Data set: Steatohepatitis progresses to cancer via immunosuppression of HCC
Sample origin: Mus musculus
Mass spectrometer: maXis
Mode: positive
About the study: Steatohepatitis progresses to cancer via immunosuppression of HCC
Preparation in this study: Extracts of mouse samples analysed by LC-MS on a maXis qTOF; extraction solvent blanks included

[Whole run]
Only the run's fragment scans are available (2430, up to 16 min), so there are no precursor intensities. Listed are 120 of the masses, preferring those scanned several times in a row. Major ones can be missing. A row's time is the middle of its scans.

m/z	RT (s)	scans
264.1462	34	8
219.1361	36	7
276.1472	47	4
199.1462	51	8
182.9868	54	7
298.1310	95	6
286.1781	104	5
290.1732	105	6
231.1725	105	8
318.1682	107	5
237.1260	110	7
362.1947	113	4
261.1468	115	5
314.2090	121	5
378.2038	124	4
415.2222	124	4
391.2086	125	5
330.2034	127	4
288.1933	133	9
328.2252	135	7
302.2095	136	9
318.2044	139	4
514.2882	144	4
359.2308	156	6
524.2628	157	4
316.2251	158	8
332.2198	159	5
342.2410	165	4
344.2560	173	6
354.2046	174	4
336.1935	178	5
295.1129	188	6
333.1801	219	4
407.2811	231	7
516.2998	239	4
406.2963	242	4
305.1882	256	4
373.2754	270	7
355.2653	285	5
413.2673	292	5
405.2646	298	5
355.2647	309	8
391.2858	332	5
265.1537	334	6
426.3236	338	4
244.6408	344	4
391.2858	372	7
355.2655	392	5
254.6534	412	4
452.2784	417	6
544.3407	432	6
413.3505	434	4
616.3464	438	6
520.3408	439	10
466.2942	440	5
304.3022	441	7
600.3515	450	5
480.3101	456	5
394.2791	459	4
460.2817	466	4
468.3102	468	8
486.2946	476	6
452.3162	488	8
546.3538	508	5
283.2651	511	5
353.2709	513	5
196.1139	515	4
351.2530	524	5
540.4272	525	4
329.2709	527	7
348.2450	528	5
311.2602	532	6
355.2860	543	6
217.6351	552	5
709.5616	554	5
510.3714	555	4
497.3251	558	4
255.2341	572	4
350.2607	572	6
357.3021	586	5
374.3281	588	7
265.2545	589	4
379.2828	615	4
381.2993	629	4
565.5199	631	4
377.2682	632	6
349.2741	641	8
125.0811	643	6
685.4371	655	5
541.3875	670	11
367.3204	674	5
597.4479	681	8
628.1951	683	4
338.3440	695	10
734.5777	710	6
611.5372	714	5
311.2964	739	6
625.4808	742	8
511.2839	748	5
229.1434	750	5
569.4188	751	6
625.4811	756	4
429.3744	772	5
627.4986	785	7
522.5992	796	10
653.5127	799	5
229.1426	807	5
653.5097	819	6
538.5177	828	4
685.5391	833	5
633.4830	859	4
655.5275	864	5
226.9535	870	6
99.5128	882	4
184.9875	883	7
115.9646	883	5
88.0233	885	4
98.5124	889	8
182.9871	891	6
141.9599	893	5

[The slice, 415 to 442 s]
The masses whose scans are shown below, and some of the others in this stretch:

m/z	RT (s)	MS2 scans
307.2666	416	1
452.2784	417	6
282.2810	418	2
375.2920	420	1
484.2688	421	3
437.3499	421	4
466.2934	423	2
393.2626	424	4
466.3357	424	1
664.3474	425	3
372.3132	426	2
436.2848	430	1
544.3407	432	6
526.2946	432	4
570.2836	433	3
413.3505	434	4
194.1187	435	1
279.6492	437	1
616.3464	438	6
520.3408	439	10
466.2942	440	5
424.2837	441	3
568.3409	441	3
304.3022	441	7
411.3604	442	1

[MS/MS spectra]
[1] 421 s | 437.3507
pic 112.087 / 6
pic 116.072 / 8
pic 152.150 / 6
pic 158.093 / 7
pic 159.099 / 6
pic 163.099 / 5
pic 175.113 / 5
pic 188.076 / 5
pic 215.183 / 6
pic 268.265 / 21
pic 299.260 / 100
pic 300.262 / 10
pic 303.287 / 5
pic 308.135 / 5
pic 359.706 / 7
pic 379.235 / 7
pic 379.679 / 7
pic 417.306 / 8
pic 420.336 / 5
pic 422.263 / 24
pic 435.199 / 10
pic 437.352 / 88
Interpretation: Ion C24H45N4O3+, likely [M+H]+ of C24H44N4O3; structure open. This scan alone may not settle the call. Confidence 0.71.
Annotated peaks:
  m/z 112.087 C5H10N3+
  m/z 116.072 C5H10NO2+
  m/z 158.093 C6H12N3O2+
  m/z 163.099 C8H11N4+
  m/z 175.113 C12H15O+
  m/z 268.265 C17H34NO+
  m/z 299.260 C18H35O3+
  m/z 303.287 C18H39O3+
  m/z 437.352 C24H45N4O3+ (precursor)

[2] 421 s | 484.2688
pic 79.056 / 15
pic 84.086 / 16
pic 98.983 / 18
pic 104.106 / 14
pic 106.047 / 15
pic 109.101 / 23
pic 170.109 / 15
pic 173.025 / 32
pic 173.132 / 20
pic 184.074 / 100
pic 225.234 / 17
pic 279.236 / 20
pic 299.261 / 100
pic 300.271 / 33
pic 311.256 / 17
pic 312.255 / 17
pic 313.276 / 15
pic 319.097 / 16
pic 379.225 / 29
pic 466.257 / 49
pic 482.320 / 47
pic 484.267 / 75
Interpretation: Ion formula probably C21H43NO9P+. Confidence 0.53.
Annotated peaks:
  m/z 79.056 C6H7+
  m/z 98.983 H4O4P+
  m/z 104.106 C5H14NO+
  m/z 109.101 C8H13+
  m/z 173.132 C13H17+
  m/z 184.074 C5H15NO4P+
  m/z 279.236 C18H31O2+
  m/z 299.261 C18H35O3+
  m/z 311.256 C19H35O3+
  m/z 312.255 C18H34NO3+
  m/z 313.276 C19H37O3+
  m/z 379.225 C18H36O6P+
  m/z 466.257 C21H41NO8P+ (loss of H2O)
  m/z 484.267 C21H43NO9P+ (precursor)

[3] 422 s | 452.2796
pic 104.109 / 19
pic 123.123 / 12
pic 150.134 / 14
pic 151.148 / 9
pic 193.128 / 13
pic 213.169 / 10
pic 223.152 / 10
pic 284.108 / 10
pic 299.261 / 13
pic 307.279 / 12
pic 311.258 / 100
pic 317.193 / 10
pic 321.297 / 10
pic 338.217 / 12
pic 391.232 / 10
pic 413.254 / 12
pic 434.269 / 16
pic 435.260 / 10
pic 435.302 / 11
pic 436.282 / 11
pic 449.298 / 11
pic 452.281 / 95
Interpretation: Ion formula probably C21H43NO7P+. Confidence 0.74. Likely class: Glycerophospholipids.
Annotated peaks:
  m/z 104.109 C5H14NO+
  m/z 151.148 C11H19+
  m/z 299.261 C18H35O3+
  m/z 311.258 C19H35O3+
  m/z 434.269 C21H41NO6P+ (loss of H2O)
  m/z 452.281 C21H43NO7P+ (precursor)

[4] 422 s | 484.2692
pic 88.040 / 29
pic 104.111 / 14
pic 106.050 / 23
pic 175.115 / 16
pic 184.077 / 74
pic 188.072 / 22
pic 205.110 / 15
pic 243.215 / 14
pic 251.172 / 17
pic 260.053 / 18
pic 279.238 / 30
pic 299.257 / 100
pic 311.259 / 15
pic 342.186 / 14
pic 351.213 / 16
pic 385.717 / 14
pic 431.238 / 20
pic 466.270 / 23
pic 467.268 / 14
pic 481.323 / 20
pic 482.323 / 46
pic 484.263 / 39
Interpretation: Tentatively the lipid LPS 15:0 (C21H42NO9P, [M+H]+). This scan alone may not settle the call. Confidence 0.69.
Annotated peaks:
  m/z 88.040 C3H6NO2+
  m/z 106.050 C3H8NO3+
  m/z 184.077 C12H10NO+
  m/z 188.072 C11H10NO2+
  m/z 205.110 C9H17O5+
  m/z 299.257 C18H35O3+
  m/z 311.259 C19H35O3+
  m/z 351.213 C20H32O3P+
  m/z 431.238 C18H40O9P+ (loss of C3H3N)
  m/z 484.263 C21H43NO9P+ (precursor)

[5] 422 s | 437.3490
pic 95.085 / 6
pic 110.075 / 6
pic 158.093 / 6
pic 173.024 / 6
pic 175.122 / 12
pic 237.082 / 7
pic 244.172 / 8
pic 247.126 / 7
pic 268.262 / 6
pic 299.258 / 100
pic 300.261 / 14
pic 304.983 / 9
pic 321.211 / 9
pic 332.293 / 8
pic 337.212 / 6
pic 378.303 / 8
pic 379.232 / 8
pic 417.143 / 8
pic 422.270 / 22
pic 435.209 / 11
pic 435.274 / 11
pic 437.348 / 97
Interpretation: Ion C24H45N4O3+, likely [M+H]+ of C24H44N4O3; structure open. This scan alone may not settle the call. Confidence 0.71.
Annotated peaks:
  m/z 95.085 C7H11+
  m/z 158.093 C6H12N3O2+
  m/z 175.122 C11H15N2+
  m/z 268.262 C17H34NO+
  m/z 299.258 C18H35O3+
  m/z 378.303 C23H40NO3+ (loss of CH5N3)
  m/z 437.348 C24H45N4O3+ (precursor)

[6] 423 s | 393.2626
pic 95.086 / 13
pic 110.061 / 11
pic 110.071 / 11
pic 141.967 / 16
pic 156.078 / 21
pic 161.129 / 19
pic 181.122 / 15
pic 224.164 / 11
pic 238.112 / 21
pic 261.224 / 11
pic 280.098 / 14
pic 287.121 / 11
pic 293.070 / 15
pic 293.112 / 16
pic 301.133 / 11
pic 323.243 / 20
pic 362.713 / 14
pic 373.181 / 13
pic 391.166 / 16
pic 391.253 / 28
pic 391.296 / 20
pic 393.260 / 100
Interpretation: Ion formula probably C21H38NaO5+. This scan alone may not settle the call. Some main peaks are unassigned, so the spectrum may be mixed.

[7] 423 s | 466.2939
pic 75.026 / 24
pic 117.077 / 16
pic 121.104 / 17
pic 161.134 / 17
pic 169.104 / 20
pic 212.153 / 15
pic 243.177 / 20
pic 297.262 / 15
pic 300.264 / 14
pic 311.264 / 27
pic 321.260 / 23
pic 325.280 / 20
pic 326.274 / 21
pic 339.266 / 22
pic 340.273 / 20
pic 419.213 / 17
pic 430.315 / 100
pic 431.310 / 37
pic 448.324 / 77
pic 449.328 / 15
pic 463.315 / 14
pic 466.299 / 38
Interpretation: The ion is C22H45NO7P+. This scan alone may not settle the call.

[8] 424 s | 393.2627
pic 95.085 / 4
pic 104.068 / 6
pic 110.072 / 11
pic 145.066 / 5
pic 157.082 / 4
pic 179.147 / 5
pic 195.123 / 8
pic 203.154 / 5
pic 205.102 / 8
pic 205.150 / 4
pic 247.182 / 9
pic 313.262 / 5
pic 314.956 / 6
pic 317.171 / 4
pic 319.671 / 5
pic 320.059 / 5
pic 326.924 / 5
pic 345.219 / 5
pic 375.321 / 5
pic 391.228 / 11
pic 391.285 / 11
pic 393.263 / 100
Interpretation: Ion formula probably C21H38NaO5+. This scan alone may not settle the call.

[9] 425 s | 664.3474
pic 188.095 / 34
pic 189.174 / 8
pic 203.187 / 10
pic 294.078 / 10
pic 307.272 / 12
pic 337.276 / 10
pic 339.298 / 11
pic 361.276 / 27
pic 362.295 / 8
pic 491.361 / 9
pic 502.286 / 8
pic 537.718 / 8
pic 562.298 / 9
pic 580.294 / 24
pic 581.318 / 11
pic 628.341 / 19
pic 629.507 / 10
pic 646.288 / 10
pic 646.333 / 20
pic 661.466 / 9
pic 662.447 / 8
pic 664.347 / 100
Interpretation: Ion formula probably C31H55NO12P+. This scan alone may not settle the call. Confidence 0.69.
Annotated peaks:
  m/z 188.095 C8H14NO4+
  m/z 294.078 C17H12NO4+
  m/z 337.276 C21H37O3+
  m/z 361.276 C23H37O3+
  m/z 491.361 C26H51O8+
  m/z 580.294 C26H47NO11P+ (loss of C5H8O)
  m/z 646.333 C31H53NO11P+ (loss of H2O)
  m/z 664.347 C31H55NO12P+ (precursor)

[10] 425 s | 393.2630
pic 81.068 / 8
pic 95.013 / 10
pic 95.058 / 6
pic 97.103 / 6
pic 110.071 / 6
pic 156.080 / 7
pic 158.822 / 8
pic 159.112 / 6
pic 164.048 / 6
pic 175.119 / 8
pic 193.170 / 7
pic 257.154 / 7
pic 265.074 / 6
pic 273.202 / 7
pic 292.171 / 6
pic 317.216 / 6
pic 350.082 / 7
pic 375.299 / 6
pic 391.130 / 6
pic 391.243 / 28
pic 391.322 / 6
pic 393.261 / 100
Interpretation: Ion formula probably C21H38NaO5+. This scan alone may not settle the call.

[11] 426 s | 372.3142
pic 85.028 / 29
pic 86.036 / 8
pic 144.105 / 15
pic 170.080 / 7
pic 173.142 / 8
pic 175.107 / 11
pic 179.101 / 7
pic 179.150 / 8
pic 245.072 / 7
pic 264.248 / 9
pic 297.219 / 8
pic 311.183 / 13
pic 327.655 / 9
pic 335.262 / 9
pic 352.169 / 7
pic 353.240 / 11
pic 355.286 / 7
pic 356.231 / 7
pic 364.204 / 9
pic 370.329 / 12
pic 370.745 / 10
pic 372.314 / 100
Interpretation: The ion is C21H42NO4+. This scan alone may not settle the call.

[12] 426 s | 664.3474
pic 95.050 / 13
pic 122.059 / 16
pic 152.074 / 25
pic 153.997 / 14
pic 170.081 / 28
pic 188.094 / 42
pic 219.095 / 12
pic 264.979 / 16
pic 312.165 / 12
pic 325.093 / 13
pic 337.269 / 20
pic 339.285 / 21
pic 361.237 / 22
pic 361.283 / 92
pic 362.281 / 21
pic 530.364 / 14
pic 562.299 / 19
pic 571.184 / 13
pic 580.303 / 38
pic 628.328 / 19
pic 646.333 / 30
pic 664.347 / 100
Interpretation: Ion formula probably C31H55NO12P+. This scan alone may not settle the call. Confidence 0.66.
Annotated peaks:
  m/z 95.050 C6H7O+
  m/z 122.059 C7H8NO+
  m/z 170.081 C8H12NO3+
  m/z 188.094 C8H14NO4+
  m/z 312.165 C12H26NO8+
  m/z 361.237 C22H33O4+
  m/z 362.281 C19H41NO3P+
  m/z 530.364 C28H53NO6P+
  m/z 580.303 C30H47NO8P+
  m/z 628.328 C31H51NO10P+ (loss of 2 H2O)
  m/z 646.333 C31H53NO11P+ (loss of H2O)
  m/z 664.347 C31H55NO12P+ (precursor)

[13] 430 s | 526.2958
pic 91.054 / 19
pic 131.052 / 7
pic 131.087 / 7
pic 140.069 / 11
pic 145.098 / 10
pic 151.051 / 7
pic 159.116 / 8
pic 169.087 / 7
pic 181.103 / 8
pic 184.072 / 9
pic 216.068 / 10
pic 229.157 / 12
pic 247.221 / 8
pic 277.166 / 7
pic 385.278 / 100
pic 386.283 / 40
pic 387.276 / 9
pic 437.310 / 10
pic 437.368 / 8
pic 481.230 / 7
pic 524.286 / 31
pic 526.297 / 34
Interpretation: Ion formula probably C27H45NO7P+. Confidence 0.87. Likely class: Glycerophospholipids.
Annotated peaks:
  m/z 91.054 C7H7+
  m/z 131.087 C10H11+
  m/z 151.051 C5H12O3P+
  m/z 159.116 C12H15+
  m/z 169.087 C9H13O3+
  m/z 181.103 C14H13+
  m/z 184.072 C5H15NO4P+
  m/z 216.068 C12H10NO3+
  m/z 385.278 C25H37O3+
  m/z 526.297 C27H45NO7P+ (precursor)

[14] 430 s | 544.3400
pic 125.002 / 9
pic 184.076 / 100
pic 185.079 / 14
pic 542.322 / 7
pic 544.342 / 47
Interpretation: Tentatively the lipid LPC 20:4 (C28H50NO7P, [M+H]+). Confidence 0.51.
Annotated peaks:
  m/z 125.002 C2H6O4P+
  m/z 544.342 C28H51NO7P+ (precursor)

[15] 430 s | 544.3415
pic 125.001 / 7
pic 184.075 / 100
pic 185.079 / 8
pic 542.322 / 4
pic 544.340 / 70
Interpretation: Tentatively the lipid LPC 20:4 (C28H50NO7P, [M+H]+). Confidence 0.53.
Annotated peaks:
  m/z 125.001 C2H6O4P+
  m/z 544.340 C28H51NO7P+ (precursor)

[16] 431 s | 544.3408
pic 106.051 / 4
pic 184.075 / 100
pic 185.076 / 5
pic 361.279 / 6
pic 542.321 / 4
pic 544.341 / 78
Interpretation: Tentatively the lipid LPC 20:4 (C28H50NO7P, [M+H]+). Confidence 0.52.
Annotated peaks:
  m/z 106.051 C3H8NO3+
  m/z 544.341 C28H51NO7P+ (precursor)

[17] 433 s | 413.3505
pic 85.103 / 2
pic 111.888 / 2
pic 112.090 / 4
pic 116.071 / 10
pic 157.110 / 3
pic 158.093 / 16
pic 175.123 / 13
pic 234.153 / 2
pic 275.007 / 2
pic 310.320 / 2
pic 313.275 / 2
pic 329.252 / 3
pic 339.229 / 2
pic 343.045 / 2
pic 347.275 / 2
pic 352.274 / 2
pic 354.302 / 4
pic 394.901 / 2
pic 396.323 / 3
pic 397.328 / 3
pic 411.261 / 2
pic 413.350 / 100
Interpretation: [M+H]+ of C22H44N4O3; probably C16:0 N-Acyl Arginine, CCCCCCCCCCCCCCCC(=O)NC(CCCN=C(N)N)C(=O)O or a near isomer. Confidence 0.74. Likely class: Carboxylic acids and derivatives.
Structure candidates for C22H44N4O3 [M+H]+, most likely first:
  C16:0 N-Acyl Arginine, CCCCCCCCCCCCCCCC(=O)NC(CCCN=C(N)N)C(=O)O 0.34
  not listed 0.66
Annotated peaks:
  m/z 85.103 C6H13+
  m/z 116.071 C5H10NO2+
  m/z 157.110 C6H13N4O+
  m/z 158.093 C6H12N3O2+
  m/z 175.123 C11H15N2+
  m/z 310.320 C19H40N3+
  m/z 313.275 C19H37O3+
  m/z 329.252 C16H33N4O3+ (loss of C6H12)
  m/z 354.302 C21H40NO3+ (loss of CH5N3)
  m/z 396.323 C22H42N3O3+ (loss of NH3)
  m/z 413.350 C22H45N4O3+ (precursor)

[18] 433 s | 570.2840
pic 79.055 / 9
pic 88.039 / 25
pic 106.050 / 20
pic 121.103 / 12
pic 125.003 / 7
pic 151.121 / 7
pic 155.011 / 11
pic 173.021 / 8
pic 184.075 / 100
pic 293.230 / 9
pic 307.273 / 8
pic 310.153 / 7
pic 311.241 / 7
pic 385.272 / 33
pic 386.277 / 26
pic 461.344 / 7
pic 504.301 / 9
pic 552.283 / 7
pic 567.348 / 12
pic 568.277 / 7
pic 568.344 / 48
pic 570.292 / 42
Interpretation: Tentatively the lipid LPS 22:6 (C28H44NO9P, [M+H]+). This scan alone may not settle the call. Confidence 0.63.
Annotated peaks:
  m/z 79.055 C6H7+
  m/z 88.039 C3H6NO2+
  m/z 106.050 C3H8NO3+
  m/z 121.103 C9H13+
  m/z 155.011 C3H8O5P+
  m/z 173.021 C3H10O6P+
  m/z 293.230 C22H29+
  m/z 311.241 C22H31O+

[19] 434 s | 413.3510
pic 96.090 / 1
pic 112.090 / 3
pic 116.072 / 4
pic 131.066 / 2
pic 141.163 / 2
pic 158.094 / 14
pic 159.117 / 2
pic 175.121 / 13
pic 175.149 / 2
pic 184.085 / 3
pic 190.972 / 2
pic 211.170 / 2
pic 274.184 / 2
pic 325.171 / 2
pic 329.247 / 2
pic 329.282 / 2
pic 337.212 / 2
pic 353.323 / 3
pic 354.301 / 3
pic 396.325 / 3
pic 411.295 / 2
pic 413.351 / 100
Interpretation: [M+H]+ of C22H44N4O3; probably C16:0 N-Acyl Arginine, CCCCCCCCCCCCCCCC(=O)NC(CCCN=C(N)N)C(=O)O or a near isomer. Confidence 0.74. Likely class: Carboxylic acids and derivatives.
Structure candidates for C22H44N4O3 [M+H]+, most likely first:
  C16:0 N-Acyl Arginine, CCCCCCCCCCCCCCCC(=O)NC(CCCN=C(N)N)C(=O)O 0.45
  CCCCCCCCCCCC(=O)NC(CCCN=C(N)N)C(=O)OCC(C)C 0.04
  CCCCCCCCCCCC(=O)NC(CCCN=C(N)N)C(=O)OC(C)CC 0.04
  CCCCCCCCCCCCCCC(=O)NC(CCCN=C(N)N)C(=O)OC 0.04
  not listed 0.43
Annotated peaks:
  m/z 116.072 C5H10NO2+
  m/z 141.163 C10H21+
  m/z 158.094 C6H12N3O2+
  m/z 159.117 C12H15+
  m/z 175.121 C6H15N4O2+
  m/z 175.149 C13H19+
  m/z 211.170 C13H23O2+
  m/z 329.282 C18H37N2O3+ (loss of C4H8N2)
  m/z 354.301 C21H40NO3+ (loss of CH5N3)
  m/z 396.325 C22H42N3O3+ (loss of NH3)
  m/z 413.351 C22H45N4O3+ (precursor)

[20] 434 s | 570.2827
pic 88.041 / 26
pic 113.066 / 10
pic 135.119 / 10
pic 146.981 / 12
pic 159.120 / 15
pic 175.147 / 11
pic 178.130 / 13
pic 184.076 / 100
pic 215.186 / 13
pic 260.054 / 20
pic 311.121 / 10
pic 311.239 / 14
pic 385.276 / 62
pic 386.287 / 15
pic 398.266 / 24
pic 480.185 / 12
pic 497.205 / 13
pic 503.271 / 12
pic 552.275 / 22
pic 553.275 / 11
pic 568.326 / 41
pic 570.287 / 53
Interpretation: Tentatively the lipid LPS 22:6 (C28H44NO9P, [M+H]+). This scan alone may not settle the call. Confidence 0.62.
Annotated peaks:
  m/z 88.041 C3H6NO2+
  m/z 135.119 C10H15+
  m/z 175.147 C13H19+
  m/z 386.287 C21H41NO3P+
  m/z 552.275 C28H43NO8P+ (loss of H2O)
  m/z 570.287 C28H45NO9P+ (precursor)

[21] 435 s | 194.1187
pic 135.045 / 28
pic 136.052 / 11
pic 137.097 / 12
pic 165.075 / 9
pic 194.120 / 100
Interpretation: The ion is C11H16NO2+. Confidence 0.98.
Annotated peaks:
  m/z 135.045 C8H7O2+ (loss of C3H9N)
  m/z 137.097 C9H13O+ (loss of C2H3NO)
  m/z 194.120 C11H16NO2+ (precursor)

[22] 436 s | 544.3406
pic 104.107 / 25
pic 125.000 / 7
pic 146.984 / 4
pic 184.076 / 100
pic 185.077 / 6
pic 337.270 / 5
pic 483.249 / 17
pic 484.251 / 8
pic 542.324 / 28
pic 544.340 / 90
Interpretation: Likely the lipid LPC 20:4 (C28H50NO7P, [M+H]+). Confidence 0.71.
Annotated peaks:
  m/z 104.107 C5H14NO+
  m/z 125.000 C2H6O4P+
  m/z 146.984 C4H4O4P+
  m/z 544.340 C28H51NO7P+ (precursor)

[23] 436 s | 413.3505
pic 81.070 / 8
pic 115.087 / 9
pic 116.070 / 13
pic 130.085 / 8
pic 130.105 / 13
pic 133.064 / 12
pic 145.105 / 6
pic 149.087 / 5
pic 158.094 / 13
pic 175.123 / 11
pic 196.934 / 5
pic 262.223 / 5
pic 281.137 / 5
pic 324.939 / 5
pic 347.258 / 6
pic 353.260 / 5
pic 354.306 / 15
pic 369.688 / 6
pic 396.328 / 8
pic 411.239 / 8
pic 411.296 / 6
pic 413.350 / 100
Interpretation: Tentatively C16:0 N-Acyl Arginine, CCCCCCCCCCCCCCCC(=O)NC(CCCN=C(N)N)C(=O)O or a related isomer (C22H44N4O3, [M+H]+). Confidence 0.69. Likely class: Carboxylic acids and derivatives. This scan alone may not settle the call.
Structure candidates for C22H44N4O3 [M+H]+, most likely first:
  C16:0 N-Acyl Arginine, CCCCCCCCCCCCCCCC(=O)NC(CCCN=C(N)N)C(=O)O 0.40
  CCCCCCCCCCCC(=O)NC(CCCN=C(N)N)C(=O)OCC(C)C 0.03
  CCCCCCCCCCCC(=O)NC(CCCN=C(N)N)C(=O)OC(C)CC 0.03
  CCCCCCCCCCCCCCC(=O)NC(CCCN=C(N)N)C(=O)OC 0.03
  not listed 0.51
Annotated peaks:
  m/z 81.070 C6H9+
  m/z 115.087 C5H11N2O+
  m/z 133.064 C9H9O+
  m/z 175.123 C11H15N2+
  m/z 354.306 C21H40NO3+ (loss of CH5N3)
  m/z 396.328 C22H42N3O3+ (loss of NH3)
  m/z 413.350 C22H45N4O3+ (precursor)

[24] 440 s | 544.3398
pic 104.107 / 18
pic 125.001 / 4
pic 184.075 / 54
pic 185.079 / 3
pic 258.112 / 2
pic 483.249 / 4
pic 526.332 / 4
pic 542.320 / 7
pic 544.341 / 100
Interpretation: LPC 20:4, C28H50NO7P, [M+H]+; lysophosphatidylcholine by its class-specific fragments.
Annotated peaks:
  m/z 104.107 C5H14NO+
  m/z 125.001 C2H6O4P+
  m/z 526.332 C28H49NO6P+ (loss of H2O)
  m/z 544.341 C28H51NO7P+ (precursor)

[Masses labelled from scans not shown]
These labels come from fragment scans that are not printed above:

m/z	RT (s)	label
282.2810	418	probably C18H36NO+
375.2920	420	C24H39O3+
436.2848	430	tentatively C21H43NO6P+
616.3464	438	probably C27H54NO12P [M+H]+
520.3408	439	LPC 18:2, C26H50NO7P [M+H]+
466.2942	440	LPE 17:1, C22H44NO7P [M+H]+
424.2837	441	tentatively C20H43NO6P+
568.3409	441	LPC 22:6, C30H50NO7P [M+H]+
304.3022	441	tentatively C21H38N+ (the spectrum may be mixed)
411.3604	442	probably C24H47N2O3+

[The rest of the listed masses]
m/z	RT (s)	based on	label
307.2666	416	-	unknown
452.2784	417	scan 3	tentatively C21H43NO7P+
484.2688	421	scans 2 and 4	tentatively LPS 15:0, C21H42NO9P [M+H]+
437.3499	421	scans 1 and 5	probably C24H44N4O3 [M+H]+
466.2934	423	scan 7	probably C22H45NO7P+
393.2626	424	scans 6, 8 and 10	tentatively C21H38NaO5+ (the spectrum may be mixed)
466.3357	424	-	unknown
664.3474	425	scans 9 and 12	tentatively C31H55NO12P+
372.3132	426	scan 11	probably C21H42NO4+
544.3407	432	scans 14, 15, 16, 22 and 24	likely LPC 20:4, C28H50NO7P [M+H]+
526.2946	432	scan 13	tentatively C27H45NO7P+
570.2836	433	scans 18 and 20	tentatively LPS 22:6, C28H44NO9P [M+H]+
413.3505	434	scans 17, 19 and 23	likely C16:0 N-Acyl Arginine or an isomer, C22H44N4O3 [M+H]+
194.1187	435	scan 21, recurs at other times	C11H16NO2+ (perhaps background, or a peak's tail)
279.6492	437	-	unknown